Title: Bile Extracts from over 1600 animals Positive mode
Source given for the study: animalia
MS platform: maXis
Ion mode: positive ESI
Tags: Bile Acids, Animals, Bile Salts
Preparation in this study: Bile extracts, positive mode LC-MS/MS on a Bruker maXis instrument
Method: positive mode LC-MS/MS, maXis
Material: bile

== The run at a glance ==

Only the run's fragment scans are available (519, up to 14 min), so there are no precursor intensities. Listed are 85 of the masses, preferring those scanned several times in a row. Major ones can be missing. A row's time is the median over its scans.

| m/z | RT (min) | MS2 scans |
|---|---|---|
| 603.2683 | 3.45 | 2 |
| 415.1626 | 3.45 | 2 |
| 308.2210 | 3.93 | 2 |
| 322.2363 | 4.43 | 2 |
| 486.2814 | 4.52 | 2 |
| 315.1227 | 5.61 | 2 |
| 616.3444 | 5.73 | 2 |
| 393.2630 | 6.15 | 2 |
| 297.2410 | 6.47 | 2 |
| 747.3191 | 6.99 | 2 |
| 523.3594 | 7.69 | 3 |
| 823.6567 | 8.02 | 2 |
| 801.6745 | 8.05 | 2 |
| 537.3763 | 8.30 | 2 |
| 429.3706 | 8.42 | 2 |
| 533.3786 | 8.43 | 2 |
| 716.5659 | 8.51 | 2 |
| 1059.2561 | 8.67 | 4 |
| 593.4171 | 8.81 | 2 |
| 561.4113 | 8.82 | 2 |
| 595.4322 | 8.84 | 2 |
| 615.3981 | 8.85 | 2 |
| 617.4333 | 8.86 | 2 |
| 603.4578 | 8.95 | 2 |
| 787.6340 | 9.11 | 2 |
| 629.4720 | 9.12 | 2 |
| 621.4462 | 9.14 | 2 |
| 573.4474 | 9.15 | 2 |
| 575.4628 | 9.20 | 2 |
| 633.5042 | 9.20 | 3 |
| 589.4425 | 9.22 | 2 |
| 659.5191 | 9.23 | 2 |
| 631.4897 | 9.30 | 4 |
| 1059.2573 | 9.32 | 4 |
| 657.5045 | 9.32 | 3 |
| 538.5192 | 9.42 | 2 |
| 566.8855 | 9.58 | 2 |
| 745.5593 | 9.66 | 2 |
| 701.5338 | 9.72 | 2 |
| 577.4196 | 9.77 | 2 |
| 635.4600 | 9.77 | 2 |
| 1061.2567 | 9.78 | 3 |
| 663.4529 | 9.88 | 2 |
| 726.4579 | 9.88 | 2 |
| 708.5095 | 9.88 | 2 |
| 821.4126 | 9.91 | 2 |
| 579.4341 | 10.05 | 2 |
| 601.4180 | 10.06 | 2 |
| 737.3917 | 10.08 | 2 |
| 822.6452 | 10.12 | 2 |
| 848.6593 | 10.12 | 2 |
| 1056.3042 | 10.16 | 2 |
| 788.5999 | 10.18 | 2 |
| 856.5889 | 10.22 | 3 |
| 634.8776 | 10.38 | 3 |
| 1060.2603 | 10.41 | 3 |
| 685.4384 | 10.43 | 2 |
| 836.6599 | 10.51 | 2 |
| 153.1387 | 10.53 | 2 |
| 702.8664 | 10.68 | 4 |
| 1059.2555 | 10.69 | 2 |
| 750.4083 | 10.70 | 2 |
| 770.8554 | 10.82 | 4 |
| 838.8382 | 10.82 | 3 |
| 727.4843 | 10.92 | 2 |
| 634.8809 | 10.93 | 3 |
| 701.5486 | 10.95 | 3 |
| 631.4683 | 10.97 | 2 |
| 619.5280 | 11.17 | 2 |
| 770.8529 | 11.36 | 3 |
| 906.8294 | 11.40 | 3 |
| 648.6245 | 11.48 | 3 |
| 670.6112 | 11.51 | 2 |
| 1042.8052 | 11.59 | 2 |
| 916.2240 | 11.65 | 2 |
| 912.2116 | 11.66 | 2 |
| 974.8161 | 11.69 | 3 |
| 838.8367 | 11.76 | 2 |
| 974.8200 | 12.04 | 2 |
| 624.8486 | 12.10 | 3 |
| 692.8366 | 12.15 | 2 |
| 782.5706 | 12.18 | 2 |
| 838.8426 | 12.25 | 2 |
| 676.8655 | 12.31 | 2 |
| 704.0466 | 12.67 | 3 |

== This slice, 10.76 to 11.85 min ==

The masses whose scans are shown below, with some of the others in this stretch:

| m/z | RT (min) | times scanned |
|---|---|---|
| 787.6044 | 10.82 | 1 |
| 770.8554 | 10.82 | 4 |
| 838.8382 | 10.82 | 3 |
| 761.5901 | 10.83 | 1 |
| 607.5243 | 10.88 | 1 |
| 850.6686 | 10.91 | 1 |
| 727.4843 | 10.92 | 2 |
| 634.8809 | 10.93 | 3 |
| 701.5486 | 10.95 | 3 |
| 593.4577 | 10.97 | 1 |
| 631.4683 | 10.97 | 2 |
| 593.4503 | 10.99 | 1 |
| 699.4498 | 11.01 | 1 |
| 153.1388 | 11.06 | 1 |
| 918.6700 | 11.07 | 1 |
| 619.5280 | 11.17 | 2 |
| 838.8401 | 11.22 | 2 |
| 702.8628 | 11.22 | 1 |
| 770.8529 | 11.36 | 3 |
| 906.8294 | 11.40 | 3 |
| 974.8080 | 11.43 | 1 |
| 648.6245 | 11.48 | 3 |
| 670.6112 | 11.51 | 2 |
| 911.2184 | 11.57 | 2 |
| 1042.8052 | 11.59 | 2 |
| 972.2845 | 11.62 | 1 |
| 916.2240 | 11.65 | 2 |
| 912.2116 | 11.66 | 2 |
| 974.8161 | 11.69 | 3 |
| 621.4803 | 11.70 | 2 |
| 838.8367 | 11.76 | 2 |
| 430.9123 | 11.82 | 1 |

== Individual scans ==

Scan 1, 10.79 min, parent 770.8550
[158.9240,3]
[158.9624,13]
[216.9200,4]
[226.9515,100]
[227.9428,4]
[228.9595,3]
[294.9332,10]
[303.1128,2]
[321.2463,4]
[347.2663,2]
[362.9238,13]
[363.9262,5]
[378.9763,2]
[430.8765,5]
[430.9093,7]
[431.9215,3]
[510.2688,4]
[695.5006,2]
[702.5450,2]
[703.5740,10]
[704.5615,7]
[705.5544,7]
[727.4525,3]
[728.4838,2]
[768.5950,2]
Likely salt cluster ion. Confidence 0.90.

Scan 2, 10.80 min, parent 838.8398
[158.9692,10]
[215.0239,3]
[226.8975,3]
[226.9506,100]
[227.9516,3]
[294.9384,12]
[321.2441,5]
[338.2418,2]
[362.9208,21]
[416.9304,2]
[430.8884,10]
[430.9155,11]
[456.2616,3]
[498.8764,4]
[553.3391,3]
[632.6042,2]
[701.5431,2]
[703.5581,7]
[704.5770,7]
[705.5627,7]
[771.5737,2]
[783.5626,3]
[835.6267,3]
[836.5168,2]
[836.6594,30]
Likely salt cluster ion. A better scan would help confirm this. Confidence 0.80.

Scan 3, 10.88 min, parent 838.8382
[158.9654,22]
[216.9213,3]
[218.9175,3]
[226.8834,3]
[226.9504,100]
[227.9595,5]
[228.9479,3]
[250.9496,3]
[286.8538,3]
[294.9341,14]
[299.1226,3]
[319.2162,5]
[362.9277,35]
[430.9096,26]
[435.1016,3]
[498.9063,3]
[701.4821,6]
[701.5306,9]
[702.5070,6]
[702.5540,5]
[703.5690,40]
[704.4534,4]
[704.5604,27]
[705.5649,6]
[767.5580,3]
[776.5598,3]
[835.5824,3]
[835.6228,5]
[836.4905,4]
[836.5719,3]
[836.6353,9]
Likely salt cluster ion. A better scan would help confirm this. Confidence 0.69.

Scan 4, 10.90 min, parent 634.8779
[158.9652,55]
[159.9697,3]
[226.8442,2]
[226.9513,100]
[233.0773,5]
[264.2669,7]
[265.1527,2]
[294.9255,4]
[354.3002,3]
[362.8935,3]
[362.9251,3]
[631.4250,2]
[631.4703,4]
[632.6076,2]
Likely salt cluster ion. Confidence 0.80.

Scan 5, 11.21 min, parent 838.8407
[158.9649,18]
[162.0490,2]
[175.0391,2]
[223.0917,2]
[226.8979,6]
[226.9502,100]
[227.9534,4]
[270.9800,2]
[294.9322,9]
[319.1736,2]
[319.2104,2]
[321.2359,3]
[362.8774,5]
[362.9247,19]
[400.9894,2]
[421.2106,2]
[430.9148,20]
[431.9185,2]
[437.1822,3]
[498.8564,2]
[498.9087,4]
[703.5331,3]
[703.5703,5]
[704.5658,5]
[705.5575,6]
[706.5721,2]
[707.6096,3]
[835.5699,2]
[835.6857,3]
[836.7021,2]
Likely salt cluster ion. Confidence 0.89.

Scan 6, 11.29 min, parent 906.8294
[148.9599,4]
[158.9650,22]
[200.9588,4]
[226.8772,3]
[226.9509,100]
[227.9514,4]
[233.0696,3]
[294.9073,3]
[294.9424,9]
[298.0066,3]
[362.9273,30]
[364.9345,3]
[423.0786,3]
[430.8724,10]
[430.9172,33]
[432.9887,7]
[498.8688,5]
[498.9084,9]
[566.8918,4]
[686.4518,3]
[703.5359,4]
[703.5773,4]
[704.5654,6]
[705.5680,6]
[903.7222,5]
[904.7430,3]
Likely salt cluster ion. A better scan would help confirm this. Confidence 0.85.

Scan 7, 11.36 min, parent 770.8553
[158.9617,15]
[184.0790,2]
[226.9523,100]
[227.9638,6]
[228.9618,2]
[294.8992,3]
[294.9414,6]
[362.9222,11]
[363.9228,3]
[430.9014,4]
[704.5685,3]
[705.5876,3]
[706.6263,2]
Likely salt cluster ion. Confidence 0.90.

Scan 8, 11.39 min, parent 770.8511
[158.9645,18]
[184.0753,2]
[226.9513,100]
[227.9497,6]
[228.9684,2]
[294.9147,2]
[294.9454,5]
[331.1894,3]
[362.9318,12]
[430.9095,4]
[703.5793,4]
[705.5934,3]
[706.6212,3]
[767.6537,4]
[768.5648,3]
Likely salt cluster ion. Confidence 0.90.

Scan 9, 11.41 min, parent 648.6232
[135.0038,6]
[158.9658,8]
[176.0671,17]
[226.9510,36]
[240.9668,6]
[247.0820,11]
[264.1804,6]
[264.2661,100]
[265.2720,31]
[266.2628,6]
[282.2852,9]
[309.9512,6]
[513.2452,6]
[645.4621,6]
Best ion formula, uncertain: C42H82NO3+.

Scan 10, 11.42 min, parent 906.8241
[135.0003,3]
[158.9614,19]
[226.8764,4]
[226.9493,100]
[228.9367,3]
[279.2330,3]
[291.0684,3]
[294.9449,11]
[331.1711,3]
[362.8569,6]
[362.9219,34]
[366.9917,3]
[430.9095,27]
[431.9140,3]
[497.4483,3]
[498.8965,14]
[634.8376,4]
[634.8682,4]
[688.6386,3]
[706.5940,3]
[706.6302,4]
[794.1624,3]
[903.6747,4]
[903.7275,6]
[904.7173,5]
Likely salt cluster ion. Confidence 0.90.

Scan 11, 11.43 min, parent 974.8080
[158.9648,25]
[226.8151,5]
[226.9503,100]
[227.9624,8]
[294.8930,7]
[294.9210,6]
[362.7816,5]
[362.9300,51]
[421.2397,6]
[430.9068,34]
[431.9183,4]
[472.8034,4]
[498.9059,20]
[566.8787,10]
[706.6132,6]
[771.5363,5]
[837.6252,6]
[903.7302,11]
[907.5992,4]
Likely salt cluster ion. Confidence 0.88.

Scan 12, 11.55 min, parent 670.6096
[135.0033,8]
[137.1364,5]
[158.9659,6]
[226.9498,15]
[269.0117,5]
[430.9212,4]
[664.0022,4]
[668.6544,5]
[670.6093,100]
Best ion formula, uncertain: C42H81NNaO3+. Another ion of the same compound would help confirm this.

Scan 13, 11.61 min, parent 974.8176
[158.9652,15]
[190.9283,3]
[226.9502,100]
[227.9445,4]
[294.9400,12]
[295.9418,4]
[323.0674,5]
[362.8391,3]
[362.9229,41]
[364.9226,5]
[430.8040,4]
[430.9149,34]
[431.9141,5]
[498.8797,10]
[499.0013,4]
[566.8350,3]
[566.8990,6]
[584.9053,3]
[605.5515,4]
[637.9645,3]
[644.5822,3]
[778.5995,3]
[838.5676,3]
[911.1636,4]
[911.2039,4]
Best ion formula, uncertain: C63H108NO6+. A better scan would help confirm this. Much of the strong signal is not assigned to this ion.

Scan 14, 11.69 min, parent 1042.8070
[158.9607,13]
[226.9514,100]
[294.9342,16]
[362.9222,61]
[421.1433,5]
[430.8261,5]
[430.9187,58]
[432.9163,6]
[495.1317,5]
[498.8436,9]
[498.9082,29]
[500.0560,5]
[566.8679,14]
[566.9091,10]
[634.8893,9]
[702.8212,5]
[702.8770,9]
Likely salt cluster ion. Confidence 0.94.

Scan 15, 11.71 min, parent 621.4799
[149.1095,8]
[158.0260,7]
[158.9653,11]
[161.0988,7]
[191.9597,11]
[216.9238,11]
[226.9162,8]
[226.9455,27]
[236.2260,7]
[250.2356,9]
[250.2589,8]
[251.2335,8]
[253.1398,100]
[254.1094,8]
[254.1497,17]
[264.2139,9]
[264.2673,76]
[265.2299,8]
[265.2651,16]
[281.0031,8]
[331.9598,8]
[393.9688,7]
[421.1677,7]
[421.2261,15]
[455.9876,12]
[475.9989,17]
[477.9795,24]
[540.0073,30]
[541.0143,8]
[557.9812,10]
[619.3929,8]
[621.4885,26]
Best ion formula, uncertain: C39H66NaO4+. A better scan would help confirm this. Much of the strong signal is not assigned to this ion.

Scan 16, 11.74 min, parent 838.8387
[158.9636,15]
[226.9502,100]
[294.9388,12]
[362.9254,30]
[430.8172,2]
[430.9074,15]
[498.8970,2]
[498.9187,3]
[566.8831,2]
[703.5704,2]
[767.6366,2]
Likely salt cluster ion. Confidence 0.89.

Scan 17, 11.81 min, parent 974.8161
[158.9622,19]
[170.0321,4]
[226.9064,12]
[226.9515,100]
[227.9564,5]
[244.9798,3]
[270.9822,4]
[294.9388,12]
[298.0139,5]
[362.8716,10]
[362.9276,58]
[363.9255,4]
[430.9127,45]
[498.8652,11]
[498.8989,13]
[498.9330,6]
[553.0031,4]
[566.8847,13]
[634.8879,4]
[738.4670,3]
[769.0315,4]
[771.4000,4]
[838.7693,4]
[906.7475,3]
Likely salt cluster ion. Confidence 0.65.

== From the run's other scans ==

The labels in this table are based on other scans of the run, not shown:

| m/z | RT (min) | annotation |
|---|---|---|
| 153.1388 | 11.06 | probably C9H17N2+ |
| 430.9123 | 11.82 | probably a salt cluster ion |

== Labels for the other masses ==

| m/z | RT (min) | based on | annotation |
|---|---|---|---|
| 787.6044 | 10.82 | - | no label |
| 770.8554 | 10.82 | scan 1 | probably a salt cluster ion |
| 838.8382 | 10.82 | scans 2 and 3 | probably a salt cluster ion |
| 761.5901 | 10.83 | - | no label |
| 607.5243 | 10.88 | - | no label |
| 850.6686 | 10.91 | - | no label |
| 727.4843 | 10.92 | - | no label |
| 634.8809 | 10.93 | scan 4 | probably a salt cluster ion |
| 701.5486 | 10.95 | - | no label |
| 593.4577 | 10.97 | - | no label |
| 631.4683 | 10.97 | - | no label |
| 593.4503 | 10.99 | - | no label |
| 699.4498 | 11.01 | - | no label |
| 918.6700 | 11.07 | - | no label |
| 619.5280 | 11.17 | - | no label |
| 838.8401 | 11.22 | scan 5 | probably a salt cluster ion |
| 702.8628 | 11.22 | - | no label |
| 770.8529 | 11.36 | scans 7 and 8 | probably a salt cluster ion |
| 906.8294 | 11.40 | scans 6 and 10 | probably a salt cluster ion |
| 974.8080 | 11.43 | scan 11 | probably a salt cluster ion |
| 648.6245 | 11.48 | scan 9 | tentatively C42H82NO3+ |
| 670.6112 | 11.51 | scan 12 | tentatively C42H81NNaO3+ |
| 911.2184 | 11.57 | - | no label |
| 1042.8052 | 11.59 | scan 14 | probably a salt cluster ion |
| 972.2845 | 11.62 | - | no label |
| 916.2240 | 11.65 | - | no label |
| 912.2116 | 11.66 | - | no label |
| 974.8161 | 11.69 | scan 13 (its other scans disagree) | tentatively C63H108NO6+ (the spectrum may be mixed) |
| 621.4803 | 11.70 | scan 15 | tentatively C39H66NaO4+ (the spectrum may be mixed) |
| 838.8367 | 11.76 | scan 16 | probably a salt cluster ion |